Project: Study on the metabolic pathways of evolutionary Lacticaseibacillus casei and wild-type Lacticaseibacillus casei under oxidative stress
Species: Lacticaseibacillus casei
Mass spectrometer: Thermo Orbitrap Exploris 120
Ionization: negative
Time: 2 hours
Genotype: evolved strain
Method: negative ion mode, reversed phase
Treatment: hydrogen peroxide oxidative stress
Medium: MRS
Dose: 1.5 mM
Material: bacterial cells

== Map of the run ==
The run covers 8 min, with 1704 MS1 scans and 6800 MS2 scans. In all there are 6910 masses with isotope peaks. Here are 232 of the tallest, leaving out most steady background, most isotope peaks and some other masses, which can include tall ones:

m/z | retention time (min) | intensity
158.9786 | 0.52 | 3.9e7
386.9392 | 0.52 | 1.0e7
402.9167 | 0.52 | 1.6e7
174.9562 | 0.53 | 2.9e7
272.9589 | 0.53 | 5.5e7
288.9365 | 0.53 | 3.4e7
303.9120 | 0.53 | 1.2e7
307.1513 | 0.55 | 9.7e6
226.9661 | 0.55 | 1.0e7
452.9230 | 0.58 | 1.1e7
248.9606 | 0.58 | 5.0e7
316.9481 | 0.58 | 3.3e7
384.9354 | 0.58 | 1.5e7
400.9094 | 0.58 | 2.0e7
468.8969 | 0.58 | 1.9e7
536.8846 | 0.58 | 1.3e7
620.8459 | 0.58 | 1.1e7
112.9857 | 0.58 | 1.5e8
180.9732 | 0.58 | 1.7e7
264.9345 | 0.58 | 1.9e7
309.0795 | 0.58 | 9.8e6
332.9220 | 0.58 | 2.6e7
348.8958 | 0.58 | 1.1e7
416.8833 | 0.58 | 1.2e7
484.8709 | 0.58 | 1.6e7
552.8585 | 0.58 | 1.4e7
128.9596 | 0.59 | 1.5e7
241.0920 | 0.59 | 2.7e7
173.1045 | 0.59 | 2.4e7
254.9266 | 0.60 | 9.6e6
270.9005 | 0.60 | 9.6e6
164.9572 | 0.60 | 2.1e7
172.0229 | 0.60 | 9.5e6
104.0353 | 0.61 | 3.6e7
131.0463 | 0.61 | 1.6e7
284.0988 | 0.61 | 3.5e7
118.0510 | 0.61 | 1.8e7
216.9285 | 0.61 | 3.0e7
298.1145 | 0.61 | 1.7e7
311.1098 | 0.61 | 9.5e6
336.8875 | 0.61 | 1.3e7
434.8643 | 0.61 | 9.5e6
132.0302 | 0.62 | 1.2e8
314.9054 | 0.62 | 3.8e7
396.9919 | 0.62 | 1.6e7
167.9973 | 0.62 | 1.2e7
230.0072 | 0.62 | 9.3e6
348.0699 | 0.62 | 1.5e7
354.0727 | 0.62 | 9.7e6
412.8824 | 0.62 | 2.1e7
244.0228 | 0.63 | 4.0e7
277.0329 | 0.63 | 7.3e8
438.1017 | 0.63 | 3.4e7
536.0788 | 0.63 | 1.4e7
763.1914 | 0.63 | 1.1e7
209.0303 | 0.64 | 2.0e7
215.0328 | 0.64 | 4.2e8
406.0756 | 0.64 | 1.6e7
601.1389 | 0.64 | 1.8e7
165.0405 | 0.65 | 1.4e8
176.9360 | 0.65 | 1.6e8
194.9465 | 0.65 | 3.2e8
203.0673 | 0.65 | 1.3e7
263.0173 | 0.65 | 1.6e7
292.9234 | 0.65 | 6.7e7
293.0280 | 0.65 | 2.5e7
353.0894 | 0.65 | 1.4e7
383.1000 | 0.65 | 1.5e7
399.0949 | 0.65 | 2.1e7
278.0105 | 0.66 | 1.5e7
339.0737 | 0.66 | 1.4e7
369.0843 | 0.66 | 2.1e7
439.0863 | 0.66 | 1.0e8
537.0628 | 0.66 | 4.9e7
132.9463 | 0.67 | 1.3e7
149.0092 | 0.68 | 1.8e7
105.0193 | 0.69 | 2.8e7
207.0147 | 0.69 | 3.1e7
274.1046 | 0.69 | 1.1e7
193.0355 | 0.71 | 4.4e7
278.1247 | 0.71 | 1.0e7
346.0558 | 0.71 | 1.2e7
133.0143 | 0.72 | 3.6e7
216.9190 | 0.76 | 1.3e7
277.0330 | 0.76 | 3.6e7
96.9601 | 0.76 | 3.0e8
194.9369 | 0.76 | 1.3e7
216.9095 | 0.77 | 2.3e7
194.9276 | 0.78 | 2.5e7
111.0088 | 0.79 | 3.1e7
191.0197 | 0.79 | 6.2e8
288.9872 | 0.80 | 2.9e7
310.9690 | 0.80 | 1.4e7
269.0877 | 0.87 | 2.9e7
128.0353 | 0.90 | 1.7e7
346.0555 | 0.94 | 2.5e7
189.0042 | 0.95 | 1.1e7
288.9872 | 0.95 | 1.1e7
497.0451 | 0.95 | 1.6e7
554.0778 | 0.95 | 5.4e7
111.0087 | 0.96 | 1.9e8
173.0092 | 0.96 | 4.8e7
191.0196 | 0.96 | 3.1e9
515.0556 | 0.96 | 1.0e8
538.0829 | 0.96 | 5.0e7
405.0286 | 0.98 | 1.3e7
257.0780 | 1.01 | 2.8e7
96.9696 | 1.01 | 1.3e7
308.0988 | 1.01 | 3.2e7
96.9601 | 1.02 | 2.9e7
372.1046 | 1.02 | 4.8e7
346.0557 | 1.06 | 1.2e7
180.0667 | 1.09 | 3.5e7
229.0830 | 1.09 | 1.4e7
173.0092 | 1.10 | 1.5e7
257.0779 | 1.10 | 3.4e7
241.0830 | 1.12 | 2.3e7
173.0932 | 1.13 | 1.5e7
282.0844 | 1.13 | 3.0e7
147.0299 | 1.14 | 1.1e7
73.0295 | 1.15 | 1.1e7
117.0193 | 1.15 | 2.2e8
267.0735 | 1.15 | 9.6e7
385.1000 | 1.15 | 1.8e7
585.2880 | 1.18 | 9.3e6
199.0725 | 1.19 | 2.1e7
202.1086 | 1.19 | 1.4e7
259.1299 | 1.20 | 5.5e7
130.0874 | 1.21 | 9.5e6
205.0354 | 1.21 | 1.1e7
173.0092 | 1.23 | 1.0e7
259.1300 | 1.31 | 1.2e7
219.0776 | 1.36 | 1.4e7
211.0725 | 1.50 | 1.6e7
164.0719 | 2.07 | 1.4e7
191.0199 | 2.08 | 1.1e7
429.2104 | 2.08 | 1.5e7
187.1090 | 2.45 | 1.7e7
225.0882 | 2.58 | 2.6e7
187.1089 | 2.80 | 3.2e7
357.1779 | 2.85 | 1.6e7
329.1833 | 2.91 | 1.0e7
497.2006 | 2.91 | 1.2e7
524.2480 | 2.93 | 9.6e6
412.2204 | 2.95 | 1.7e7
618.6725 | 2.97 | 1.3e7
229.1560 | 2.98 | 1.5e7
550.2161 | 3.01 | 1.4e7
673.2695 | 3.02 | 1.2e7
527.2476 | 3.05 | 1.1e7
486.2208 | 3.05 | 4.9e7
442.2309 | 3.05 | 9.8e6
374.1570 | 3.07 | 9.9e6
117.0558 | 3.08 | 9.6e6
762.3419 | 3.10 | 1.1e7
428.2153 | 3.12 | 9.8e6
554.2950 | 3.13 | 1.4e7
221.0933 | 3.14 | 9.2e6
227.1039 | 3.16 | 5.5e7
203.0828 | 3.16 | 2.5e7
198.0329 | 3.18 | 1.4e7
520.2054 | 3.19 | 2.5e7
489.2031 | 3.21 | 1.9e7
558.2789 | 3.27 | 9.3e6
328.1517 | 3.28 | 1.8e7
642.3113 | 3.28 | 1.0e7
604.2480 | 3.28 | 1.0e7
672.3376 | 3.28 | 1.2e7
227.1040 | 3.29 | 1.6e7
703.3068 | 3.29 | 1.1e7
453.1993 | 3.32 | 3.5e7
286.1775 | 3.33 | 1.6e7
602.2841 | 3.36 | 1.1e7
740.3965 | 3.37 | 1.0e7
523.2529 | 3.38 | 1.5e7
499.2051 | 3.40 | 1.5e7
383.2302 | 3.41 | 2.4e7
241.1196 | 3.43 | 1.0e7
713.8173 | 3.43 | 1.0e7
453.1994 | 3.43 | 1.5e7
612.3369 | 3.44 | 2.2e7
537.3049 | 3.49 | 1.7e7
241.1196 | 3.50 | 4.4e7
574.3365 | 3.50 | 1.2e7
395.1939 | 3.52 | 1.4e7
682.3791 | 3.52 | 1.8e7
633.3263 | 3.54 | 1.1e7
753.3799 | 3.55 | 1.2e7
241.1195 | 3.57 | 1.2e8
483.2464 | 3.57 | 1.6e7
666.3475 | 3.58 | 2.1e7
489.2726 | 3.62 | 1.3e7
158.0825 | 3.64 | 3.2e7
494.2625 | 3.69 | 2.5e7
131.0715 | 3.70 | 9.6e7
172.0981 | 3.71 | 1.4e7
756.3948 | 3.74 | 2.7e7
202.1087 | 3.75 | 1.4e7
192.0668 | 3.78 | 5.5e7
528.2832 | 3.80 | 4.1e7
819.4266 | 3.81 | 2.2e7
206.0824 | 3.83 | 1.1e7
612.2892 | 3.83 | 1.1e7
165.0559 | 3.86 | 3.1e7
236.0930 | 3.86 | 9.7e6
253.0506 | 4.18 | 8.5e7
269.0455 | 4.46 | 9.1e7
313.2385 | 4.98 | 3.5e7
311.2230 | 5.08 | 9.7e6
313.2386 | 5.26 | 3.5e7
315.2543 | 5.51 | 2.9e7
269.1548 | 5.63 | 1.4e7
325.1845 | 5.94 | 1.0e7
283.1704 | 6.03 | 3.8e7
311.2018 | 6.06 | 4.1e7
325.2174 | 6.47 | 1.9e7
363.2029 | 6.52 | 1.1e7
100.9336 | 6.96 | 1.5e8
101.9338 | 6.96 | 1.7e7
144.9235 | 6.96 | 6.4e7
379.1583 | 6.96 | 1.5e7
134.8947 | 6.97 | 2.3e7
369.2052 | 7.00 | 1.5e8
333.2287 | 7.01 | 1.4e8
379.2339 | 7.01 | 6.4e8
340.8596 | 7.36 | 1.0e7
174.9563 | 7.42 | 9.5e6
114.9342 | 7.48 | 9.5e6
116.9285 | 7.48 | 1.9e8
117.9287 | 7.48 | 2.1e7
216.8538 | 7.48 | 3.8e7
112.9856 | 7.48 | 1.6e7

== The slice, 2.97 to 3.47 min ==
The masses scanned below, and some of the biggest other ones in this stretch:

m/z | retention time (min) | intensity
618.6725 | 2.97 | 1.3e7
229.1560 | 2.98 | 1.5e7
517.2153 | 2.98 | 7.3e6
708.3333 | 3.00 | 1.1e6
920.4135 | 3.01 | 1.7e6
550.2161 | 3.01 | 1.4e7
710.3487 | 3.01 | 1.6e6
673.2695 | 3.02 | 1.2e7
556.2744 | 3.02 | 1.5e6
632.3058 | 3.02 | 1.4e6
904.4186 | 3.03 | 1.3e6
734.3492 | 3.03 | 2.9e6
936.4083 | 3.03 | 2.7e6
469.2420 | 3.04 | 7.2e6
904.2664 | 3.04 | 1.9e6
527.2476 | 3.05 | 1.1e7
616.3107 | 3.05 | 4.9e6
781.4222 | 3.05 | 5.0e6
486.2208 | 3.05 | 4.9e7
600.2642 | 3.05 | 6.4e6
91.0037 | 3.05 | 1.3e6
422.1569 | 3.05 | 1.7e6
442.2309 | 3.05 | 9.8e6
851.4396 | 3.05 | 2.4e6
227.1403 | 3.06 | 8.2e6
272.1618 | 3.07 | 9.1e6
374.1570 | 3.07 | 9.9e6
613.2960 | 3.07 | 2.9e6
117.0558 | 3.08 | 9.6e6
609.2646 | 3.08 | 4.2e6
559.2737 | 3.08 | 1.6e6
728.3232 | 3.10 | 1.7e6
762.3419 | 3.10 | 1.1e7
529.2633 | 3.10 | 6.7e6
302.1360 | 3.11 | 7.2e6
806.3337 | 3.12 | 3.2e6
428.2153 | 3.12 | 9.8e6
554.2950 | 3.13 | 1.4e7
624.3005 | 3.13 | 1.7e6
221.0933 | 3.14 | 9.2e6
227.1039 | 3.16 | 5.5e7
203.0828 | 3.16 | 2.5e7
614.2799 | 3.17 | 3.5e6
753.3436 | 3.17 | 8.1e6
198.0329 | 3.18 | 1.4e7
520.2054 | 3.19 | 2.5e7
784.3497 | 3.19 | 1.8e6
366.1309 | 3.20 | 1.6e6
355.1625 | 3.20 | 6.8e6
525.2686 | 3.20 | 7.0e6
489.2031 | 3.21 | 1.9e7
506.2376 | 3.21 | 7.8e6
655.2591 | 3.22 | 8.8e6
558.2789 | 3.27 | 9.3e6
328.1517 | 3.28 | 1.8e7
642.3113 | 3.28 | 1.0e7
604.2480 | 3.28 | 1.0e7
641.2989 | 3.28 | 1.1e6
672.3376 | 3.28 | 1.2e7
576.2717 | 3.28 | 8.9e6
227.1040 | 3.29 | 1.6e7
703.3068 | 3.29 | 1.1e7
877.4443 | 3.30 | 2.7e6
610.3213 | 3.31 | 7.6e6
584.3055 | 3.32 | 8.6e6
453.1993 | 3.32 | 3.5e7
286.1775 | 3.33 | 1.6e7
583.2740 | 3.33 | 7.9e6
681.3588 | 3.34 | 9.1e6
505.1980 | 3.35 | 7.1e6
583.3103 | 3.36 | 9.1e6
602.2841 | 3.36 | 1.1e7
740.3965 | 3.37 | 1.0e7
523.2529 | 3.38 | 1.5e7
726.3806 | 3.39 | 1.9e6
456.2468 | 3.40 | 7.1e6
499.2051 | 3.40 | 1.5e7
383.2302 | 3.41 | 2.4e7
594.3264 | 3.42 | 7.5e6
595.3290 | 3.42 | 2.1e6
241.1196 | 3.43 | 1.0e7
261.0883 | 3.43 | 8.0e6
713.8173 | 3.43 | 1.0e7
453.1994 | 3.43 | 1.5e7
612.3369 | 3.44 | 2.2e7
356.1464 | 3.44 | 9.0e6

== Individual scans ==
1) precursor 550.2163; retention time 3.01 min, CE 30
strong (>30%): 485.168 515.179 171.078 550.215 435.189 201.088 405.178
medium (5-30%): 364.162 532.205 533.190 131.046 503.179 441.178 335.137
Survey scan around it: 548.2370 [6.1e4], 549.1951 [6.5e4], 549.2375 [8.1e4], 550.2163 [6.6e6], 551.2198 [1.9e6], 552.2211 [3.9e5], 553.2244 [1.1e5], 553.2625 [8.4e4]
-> Tentatively CC(NC(=O)C(N)CC(=O)O)C(=O)NC(Cc1ccc(O)cc1)C(=O)N1CCCC1C(=O)NC(CO)C(=O)O or a related isomer (C24H33N5O10, [M-H]-). Class: Polypeptides.
Possible structures for C24H33N5O10 [M-H]- (probability):
  0.36 CC(NC(=O)C(N)CC(=O)O)C(=O)NC(Cc1ccc(O)cc1)C(=O)N1CCCC1C(=O)NC(CO)C(=O)O
  0.64 something else
Fragment ions:
  131.046 C4H7N2O3-
  171.078 C7H11N2O3-
  201.088 C8H13N2O4-
  335.137 C15H19N4O5-
  405.178 C19H25N4O6- (C5H7NO4 lost)
  435.189 C20H27N4O7- (C4H5NO3 lost)
  485.168 C23H25N4O8-
  503.179 C23H27N4O9- (CH5NO lost)
  515.179 C24H27N4O9- (H2O + NH3 lost)
  532.205 C24H30N5O9- (H2O lost)
  533.190 C24H29N4O10- (NH3 lost)
  550.215 C24H32N5O10- precursor

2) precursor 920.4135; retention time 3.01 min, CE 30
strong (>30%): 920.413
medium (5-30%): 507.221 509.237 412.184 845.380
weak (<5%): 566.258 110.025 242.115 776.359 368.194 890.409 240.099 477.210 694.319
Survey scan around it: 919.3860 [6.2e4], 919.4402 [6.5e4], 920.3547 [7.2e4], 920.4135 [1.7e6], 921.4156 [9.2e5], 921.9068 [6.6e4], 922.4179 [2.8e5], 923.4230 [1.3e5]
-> Mass differences fit C2H5NO2 to 845.380. By mass alone: 110.025 C5H4NO2-. Formula: undetermined. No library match.

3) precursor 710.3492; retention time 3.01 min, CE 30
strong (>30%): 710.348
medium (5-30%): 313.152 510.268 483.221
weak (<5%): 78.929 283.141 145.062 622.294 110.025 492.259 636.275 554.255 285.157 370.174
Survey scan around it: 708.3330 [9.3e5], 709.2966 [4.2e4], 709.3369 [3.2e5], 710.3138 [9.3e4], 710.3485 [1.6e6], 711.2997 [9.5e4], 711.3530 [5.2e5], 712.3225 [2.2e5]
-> By mass alone: 145.062 C5H9N2O3-, 110.025 C5H4NO2-. Formula: undetermined. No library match.

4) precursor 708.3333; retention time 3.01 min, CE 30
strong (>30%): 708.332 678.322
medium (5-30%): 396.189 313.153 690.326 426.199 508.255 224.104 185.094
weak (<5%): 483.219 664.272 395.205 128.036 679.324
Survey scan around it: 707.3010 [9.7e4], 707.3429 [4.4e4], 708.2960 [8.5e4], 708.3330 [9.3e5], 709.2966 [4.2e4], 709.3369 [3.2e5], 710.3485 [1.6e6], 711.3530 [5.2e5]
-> Mass differences fit CH2O to 678.322. By mass alone: 128.036 C5H6NO3-. Tentative formulas, best first: C38H50N3O8S- 0.31. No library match.

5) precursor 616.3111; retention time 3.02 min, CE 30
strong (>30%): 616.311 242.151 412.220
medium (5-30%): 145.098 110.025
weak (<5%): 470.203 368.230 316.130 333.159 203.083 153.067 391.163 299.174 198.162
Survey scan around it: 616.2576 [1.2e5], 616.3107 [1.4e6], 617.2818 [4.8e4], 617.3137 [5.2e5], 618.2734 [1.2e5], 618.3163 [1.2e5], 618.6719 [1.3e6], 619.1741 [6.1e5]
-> Tentatively NCCCCC(NC(=O)C1CCCN1C(=O)CNC(=O)C1CC(O)CN1C(=O)C(Cc1ccccc1)NC(=O)CN)C(=O)O or a related isomer (C29H43N7O8, [M-H]-). Class: Carboxylic acids and derivatives.
Fragment ions:
  110.025 C5H4NO2-
  145.098 C6H13N2O2-
  153.067 C7H9N2O2-
  198.162 C10H20N3O-
  203.083 C11H11N2O2-
  242.151 C11H20N3O3-
  316.130 C16H18N3O4-
  391.163 C18H23N4O6-
  412.220 C18H30N5O6-
  470.203 C23H28N5O6- (C6H14N2O2 lost)
  616.311 C29H42N7O8- precursor

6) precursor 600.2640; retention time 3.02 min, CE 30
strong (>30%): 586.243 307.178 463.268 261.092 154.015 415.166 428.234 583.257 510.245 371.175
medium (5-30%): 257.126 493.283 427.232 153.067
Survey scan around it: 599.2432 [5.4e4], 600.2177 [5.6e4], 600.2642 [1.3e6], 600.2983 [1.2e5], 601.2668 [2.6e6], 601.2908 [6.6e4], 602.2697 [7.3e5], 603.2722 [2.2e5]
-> By mass alone: 154.015 C6H4NO4-, 153.067 C7H9N2O2-. Formula: undetermined. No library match.

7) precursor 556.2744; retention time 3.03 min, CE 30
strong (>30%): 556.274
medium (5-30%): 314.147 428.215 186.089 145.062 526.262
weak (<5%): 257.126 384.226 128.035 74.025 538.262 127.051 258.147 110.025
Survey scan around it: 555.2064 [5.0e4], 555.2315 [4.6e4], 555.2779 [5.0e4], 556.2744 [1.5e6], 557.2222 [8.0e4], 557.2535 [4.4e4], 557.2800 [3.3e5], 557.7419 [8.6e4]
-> Mass differences fit CH2O to 526.262. By mass alone: 145.062 C5H9N2O3-, 128.035 C5H6NO3-, 127.051 C5H7N2O2-, 110.025 C5H4NO2-, 74.025 C2H4NO2-. Formula: undetermined. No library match.

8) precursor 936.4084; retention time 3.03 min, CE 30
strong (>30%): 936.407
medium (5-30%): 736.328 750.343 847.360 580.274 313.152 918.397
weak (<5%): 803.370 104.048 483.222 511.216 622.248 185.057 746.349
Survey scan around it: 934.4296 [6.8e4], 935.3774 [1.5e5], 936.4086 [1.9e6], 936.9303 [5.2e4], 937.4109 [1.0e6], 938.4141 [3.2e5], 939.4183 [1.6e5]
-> Mass differences fit H2O to 918.397. Formula: undetermined. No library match.

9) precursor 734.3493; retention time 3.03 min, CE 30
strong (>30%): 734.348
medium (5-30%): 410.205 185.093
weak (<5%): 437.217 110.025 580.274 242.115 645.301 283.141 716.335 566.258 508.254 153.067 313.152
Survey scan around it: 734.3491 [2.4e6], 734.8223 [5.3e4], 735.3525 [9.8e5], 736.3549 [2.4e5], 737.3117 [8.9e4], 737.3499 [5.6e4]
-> Best ion formula, uncertain: C32H48N9O11-.
Fragment ions:
  110.025 C5H4NO2-
  153.067 C7H9N2O2-
  185.093 C8H13N2O3-
  242.115 C10H16N3O4-
  283.141 C12H19N4O4-
  313.152 C13H21N4O5-
  410.205 C18H28N5O6-
  437.217 C19H29N6O6-
  508.254 C22H34N7O7-
  566.258 C24H36N7O9- (C8H12N2O2 lost)
  580.274 C25H38N7O9- (C7H10N2O2 lost)
  645.301 C29H41N8O9- (C3H7NO2 lost)
  734.348 C32H48N9O11- precursor

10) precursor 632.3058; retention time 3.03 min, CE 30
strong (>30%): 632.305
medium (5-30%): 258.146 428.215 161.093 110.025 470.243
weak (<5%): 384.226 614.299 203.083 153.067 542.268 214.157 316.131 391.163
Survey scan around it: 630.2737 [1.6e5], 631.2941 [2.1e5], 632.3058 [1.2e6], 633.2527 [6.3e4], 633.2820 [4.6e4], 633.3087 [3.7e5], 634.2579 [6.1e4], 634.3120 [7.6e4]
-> By mass alone: 161.093 C6H13N2O3-, 153.067 C7H9N2O2-, 110.025 C5H4NO2-. Tentative formulas, best first: C29H42N7O9- 0.15. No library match.

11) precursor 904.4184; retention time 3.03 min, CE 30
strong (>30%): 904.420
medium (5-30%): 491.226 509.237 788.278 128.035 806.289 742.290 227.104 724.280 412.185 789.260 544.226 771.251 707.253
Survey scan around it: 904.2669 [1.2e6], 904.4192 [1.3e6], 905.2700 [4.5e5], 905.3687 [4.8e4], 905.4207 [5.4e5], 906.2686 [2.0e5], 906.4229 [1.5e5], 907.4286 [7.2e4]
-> By mass alone: 128.035 C5H6NO3-. Formula: undetermined. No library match.

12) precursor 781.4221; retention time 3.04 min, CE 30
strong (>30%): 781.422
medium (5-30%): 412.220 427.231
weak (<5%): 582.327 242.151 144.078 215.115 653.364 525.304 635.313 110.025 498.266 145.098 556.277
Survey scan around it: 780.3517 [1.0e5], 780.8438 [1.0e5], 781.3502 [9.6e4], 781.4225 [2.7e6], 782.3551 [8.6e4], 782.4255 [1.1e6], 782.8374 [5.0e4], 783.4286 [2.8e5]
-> Ion C34H57N10O11-, likely [M-H]- of C34H58N10O11; structure open.
Fragment ions:
  110.025 C5H4NO2-
  144.078 C5H10N3O2-
  145.098 C6H13N2O2-
  215.115 C8H15N4O3-
  242.151 C11H20N3O3-
  582.327 C26H44N7O8- (C8H13N3O3 lost)
  635.313 C23H43N10O11- (C11H14 lost)
  781.422 C34H57N10O11- precursor

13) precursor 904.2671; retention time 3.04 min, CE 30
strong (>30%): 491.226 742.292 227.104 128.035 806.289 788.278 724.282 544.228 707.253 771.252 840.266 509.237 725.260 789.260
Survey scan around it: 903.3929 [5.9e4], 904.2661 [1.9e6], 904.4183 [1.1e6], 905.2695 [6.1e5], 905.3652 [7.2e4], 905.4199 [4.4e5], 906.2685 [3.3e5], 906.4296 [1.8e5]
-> Mass differences fit H3PO4 to 806.289. By mass alone: 128.035 C5H6NO3-. Formula: undetermined. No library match.

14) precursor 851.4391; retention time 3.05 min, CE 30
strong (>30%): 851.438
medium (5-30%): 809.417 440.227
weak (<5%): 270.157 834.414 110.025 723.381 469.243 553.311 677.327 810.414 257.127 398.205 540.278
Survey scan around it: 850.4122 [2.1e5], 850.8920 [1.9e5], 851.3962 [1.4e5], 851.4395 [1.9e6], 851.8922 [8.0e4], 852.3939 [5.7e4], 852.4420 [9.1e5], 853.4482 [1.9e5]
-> Best ion formula, uncertain: C36H59N12O12-.
Fragment ions:
  110.025 C5H4NO2-
  257.127 C11H13N8-
  270.157 C11H20N5O3-
  398.205 C17H28N5O6-
  440.227 C18H30N7O6-
  677.327 C30H45N8O10- (C6H14N4O2 lost)
  809.417 C35H57N10O12- (CH2N2 lost)
  810.414 C34H56N11O12- (C2H3N lost)
  851.438 C36H59N12O12- precursor

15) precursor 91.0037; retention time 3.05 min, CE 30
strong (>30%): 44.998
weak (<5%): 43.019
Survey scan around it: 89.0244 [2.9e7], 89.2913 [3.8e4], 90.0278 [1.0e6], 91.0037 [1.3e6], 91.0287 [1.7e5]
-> The ion is C2H3O4-. A better scan would help confirm this.
Fragment ions:
  44.998 CHO2- (CH2O2 lost)

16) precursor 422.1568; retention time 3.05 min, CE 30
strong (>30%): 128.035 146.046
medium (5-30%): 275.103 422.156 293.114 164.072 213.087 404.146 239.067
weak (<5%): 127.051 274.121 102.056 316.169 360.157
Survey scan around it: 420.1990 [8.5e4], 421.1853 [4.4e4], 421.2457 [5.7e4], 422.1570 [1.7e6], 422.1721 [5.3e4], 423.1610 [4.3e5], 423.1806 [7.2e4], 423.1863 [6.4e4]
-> Tentatively Phe-Glu-Glu, NC(Cc1ccccc1)C(=O)NC(CCC(=O)O)C(=O)NC(CCC(=O)O)C(=O)O or a related isomer (C19H25N3O8, [M-H]-).
Fragment ions:
  127.051 C5H7N2O2-
  128.035 C5H6NO3-
  146.046 C5H8NO4-
  164.072 C9H10NO2-
  239.067 C10H11N2O5- (C9H13NO3 lost)
  275.103 C14H15N2O4- (C5H9NO4 lost)
  293.114 C14H17N2O5- (C5H7NO3 lost)
  404.146 C19H22N3O7- (H2O lost)
  422.156 C19H24N3O8- precursor

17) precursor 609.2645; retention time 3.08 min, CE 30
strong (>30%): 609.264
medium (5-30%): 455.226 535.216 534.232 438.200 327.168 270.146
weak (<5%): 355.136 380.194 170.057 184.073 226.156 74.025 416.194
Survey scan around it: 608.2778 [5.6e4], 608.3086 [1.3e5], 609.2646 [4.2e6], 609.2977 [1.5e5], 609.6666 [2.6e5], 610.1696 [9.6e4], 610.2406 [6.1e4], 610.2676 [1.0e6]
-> Best ion formula, uncertain: C25H37N8O10-. Another ion of the same compound would help confirm this.
Fragment ions:
  74.025 C2H4NO2-
  170.057 C6H8N3O3-
  184.073 C7H10N3O3-
  226.156 C11H20N3O2-
  270.146 C12H20N3O4-
  327.168 C14H23N4O5-
  355.136 C12H23N2O10-
  380.194 C17H26N5O5-
  416.194 C20H26N5O5- (C5H11N3O5 lost)
  438.200 C19H28N5O7- (C6H9N3O3 lost)
  455.226 C19H31N6O7- (C6H6N2O3 lost)
  534.232 C23H32N7O8- (C2H5NO2 lost)
  535.216 C23H31N6O9- (C2H6N2O lost)
  609.264 C25H37N8O10- precursor

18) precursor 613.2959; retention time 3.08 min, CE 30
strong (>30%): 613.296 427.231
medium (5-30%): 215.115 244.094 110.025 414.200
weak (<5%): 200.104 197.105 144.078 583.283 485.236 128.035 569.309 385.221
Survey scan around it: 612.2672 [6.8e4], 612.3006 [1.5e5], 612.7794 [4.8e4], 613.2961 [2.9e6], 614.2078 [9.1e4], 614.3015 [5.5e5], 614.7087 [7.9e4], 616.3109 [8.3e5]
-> Ion C25H41N8O10-, likely [M-H]- of C25H42N8O10; structure open.
Fragment ions:
  110.025 C5H4NO2-
  128.035 C5H6NO3-
  144.078 C5H10N3O2-
  197.105 C8H13N4O2-
  200.104 C8H14N3O3-
  215.115 C8H15N4O3-
  244.094 C9H14N3O5-
  385.221 C16H29N6O5-
  414.200 C17H28N5O7- (C8H13N3O3 lost)
  427.231 C18H31N6O6- (C7H10N2O4 lost)
  485.236 C20H33N6O8- (C5H8N2O2 lost)
  583.283 C24H39N8O9- (CH2O lost)
  613.296 C25H41N8O10- precursor

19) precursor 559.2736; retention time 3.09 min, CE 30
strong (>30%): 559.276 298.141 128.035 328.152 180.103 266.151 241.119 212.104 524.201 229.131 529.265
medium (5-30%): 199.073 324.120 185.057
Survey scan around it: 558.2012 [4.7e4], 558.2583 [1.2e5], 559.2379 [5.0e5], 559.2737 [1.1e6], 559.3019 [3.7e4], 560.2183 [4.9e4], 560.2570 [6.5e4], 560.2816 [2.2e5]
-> By mass alone: 128.035 C5H6NO3-. Formula: undetermined. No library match.

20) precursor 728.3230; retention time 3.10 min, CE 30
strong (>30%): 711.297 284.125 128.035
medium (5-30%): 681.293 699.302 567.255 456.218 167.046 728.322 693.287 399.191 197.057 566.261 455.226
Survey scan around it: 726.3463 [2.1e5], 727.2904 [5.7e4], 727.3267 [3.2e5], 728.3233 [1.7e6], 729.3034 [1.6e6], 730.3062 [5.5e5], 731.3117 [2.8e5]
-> Ion C29H46N9O13-, likely [M-H]- of C29H47N9O13; structure open. A better scan would help confirm this.
Fragment ions:
  128.035 C5H6NO3-
  167.046 C7H7N2O3-
  197.057 C8H9N2O4-
  284.125 C12H18N3O5-
  455.226 C19H31N6O7-
  456.218 C13H30N9O9-
  711.297 C29H43N8O13- (NH3 lost)
  728.322 C29H46N9O13- precursor

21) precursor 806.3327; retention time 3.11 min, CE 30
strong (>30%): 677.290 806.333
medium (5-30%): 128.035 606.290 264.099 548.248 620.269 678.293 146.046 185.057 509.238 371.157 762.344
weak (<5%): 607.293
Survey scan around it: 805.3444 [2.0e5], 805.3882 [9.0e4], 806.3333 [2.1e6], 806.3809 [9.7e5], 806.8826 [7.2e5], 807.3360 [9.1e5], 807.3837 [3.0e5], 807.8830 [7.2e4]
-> Best ion formula, uncertain: C34H48N9O14-.
Fragment ions:
  128.035 C5H6NO3-
  146.046 C5H8NO4-
  185.057 C7H9N2O4-
  264.099 C12H14N3O4-
  509.238 C22H33N6O8-
  677.290 C29H41N8O11- (C5H7NO3 lost)
  762.344 C33H48N9O12- (CO2 lost)
  806.333 C34H48N9O14- precursor

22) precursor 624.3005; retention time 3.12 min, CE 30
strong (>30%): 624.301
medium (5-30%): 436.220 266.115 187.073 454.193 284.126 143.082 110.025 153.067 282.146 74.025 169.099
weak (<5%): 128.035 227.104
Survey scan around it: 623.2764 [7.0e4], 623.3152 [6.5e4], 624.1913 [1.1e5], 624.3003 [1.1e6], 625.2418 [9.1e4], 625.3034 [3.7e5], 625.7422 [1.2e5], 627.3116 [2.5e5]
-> Ion C27H42N7O10-, likely [M-H]- of C27H43N7O10; structure open.
Fragment ions:
  74.025 C2H4NO2-
  110.025 C5H4NO2-
  128.035 C5H6NO3-
  143.082 C6H11N2O2-
  153.067 C7H9N2O2-
  169.099 C8H13N2O2-
  187.073 C7H11N2O4-
  266.115 C12H16N3O4-
  282.146 C13H20N3O4-
  624.301 C27H42N7O10- precursor

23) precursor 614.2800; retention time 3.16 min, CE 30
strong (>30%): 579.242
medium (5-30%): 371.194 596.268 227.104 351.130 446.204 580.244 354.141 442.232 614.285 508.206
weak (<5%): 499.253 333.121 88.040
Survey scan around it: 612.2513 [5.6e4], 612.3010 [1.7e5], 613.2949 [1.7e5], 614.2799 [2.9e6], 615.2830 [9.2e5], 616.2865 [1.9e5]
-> Mass differences fit H2O to 596.268, H2O + NH3 to 579.242. Formula: undetermined. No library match.

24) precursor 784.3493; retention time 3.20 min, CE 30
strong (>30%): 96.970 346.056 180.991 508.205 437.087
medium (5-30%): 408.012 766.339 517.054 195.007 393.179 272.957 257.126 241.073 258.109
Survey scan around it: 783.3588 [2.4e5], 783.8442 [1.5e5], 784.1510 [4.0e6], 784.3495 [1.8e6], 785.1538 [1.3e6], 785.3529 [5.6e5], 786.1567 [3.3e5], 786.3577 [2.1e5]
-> Formula: undetermined. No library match. The spectrum may be mixed.

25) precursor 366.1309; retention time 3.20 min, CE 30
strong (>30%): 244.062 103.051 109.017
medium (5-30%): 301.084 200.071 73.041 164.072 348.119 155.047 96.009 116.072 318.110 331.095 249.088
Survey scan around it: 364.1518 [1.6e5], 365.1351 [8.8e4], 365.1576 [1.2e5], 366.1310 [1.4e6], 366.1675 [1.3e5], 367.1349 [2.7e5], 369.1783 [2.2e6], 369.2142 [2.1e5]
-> Tentatively Ser-Asp-Phe, NC(CO)C(=O)NC(CC(=O)O)C(=O)NC(Cc1ccccc1)C(=O)O or a related isomer (C16H21N3O7, [M-H]-). Class: Polypeptides.
Fragment ions:
  73.041 C2H5N2O-
  96.009 C4H2NO2-
  103.051 C3H7N2O2-
  109.017 C5H3NO2-•
  116.072 C5H10NO2-
  155.047 C6H7N2O3-
  164.072 C9H10NO2-
  200.071 C12H10NO2- (C4H10N2O5 lost)
  244.062 C13H10NO4- (C3H10N2O3 lost)
  249.088 C12H13N2O4- (C4H7NO3 lost)
  301.084 C15H13N2O5-
  318.110 C15H16N3O5- (CH4O2 lost)
  348.119 C16H18N3O6- (H2O lost)

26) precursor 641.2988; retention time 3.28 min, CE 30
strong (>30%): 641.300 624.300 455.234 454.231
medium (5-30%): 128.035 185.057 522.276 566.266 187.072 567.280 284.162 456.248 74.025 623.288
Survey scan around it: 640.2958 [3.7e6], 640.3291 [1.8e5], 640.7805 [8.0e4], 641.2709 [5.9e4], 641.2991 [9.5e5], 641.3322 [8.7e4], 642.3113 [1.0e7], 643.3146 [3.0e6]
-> Ion C27H42N7O11-, likely [M-H]- of C27H43N7O11; structure open. What was isolated is the M+1 isotope of that ion.

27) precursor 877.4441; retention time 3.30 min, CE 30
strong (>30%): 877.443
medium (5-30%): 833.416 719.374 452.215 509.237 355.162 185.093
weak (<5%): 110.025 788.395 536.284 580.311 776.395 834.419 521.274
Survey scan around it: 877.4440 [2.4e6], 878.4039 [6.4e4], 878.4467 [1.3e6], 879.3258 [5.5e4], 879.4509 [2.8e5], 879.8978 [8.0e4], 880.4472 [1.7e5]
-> By mass alone: 110.025 C5H4NO2-. Formula: undetermined. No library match.

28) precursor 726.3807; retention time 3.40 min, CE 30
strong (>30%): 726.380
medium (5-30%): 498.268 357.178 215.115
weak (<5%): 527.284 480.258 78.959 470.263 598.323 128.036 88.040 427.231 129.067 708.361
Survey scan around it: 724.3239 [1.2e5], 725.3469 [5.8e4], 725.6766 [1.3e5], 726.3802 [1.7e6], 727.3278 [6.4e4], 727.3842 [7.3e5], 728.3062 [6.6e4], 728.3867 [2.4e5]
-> By mass alone: 129.067 C5H9N2O2-, 128.036 C5H6NO3-, 88.040 C3H6NO2-. Formula: undetermined. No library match.

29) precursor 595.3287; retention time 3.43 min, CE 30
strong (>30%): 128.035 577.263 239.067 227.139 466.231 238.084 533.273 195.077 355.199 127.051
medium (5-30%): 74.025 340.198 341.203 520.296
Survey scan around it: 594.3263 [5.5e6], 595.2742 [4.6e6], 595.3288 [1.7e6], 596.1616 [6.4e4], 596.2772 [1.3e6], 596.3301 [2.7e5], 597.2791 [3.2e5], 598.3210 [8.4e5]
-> Ion C27H44N7O8-, likely [M-H]- of C27H45N7O8; structure open. Class: Polypeptides. What was isolated is the M+1 isotope of that ion. The spectrum may be mixed.

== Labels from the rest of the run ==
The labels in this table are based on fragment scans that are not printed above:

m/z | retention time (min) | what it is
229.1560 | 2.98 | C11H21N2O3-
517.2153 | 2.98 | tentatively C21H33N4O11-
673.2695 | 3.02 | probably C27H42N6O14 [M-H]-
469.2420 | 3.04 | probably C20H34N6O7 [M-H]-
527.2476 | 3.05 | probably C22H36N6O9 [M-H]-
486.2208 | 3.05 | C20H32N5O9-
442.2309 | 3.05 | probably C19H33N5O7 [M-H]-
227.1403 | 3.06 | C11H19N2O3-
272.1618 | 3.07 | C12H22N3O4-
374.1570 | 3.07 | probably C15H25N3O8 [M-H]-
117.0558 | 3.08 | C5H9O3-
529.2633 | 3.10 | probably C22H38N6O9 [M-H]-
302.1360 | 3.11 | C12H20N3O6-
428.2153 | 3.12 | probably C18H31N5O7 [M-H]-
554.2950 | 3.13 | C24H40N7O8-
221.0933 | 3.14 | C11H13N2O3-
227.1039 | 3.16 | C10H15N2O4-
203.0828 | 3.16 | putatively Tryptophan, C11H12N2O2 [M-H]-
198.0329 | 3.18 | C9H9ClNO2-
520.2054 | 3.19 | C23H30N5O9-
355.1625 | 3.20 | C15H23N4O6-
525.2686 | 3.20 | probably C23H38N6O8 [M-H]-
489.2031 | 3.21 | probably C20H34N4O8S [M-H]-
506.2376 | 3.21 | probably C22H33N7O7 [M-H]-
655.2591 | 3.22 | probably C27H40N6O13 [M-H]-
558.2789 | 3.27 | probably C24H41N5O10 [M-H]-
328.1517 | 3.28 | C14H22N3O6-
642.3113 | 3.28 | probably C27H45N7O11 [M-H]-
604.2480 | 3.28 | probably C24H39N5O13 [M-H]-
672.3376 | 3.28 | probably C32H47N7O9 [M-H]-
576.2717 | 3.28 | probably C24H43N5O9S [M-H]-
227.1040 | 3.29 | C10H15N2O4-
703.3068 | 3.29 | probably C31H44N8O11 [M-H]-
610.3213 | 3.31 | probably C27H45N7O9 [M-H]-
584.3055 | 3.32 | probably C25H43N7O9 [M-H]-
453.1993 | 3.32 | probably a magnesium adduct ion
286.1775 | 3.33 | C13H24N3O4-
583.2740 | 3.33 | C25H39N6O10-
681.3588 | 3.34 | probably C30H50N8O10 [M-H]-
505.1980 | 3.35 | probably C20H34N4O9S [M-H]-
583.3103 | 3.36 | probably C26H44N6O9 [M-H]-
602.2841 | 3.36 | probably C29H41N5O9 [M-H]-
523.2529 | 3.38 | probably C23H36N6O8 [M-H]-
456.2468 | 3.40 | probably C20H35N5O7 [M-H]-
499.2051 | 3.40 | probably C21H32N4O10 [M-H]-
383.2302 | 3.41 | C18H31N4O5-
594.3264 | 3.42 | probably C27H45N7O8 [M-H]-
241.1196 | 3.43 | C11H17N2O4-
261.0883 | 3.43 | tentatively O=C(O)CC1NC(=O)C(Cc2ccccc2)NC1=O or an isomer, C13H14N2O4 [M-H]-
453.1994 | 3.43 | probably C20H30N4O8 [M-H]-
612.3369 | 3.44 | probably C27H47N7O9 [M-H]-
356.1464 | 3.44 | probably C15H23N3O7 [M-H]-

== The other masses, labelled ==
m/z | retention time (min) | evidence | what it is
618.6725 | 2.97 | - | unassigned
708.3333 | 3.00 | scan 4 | unassigned
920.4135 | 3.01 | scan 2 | unassigned
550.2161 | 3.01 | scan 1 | tentatively CC(NC(=O)C(N)CC(=O)O)C(=O)NC(Cc1ccc(O)cc1)C(=O)N1CCCC1C(=O)NC(CO)C(=O)O or an isomer, C24H33N5O10 [M-H]-
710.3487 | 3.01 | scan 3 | unassigned
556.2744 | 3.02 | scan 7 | unassigned
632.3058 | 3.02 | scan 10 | unassigned
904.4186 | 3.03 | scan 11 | unassigned
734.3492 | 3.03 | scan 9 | tentatively C32H48N9O11-
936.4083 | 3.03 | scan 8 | unassigned
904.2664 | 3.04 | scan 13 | unassigned
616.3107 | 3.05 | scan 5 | tentatively NCCCCC(NC(=O)C1CCCN1C(=O)CNC(=O)C1CC(O)CN1C(=O)C(Cc1ccccc1)NC(=O)CN)C(=O)O or an isomer, C29H43N7O8 [M-H]-
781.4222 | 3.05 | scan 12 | probably C34H58N10O11 [M-H]-
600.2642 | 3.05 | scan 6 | unassigned
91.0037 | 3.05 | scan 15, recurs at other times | probably C2H3O4- (perhaps background, or a peak's tail)
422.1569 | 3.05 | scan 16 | tentatively Phe-Glu-Glu or an isomer, C19H25N3O8 [M-H]-
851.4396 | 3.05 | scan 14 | tentatively C36H59N12O12-
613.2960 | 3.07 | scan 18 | probably C25H42N8O10 [M-H]-
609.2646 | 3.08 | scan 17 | tentatively C25H37N8O10-
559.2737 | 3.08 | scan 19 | unassigned
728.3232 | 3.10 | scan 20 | probably C29H47N9O13 [M-H]-
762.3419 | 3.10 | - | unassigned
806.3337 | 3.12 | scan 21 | tentatively C34H48N9O14-
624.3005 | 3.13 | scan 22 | probably C27H43N7O10 [M-H]-
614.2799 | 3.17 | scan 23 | unassigned
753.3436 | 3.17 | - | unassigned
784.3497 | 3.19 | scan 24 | unassigned
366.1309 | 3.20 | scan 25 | tentatively Ser-Asp-Phe or an isomer, C16H21N3O7 [M-H]-
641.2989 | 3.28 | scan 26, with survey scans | probably an isotope peak of 640.2959
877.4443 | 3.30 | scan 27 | unassigned
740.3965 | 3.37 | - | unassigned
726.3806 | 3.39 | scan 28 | unassigned
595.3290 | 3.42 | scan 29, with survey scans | probably an isotope peak of 594.3264
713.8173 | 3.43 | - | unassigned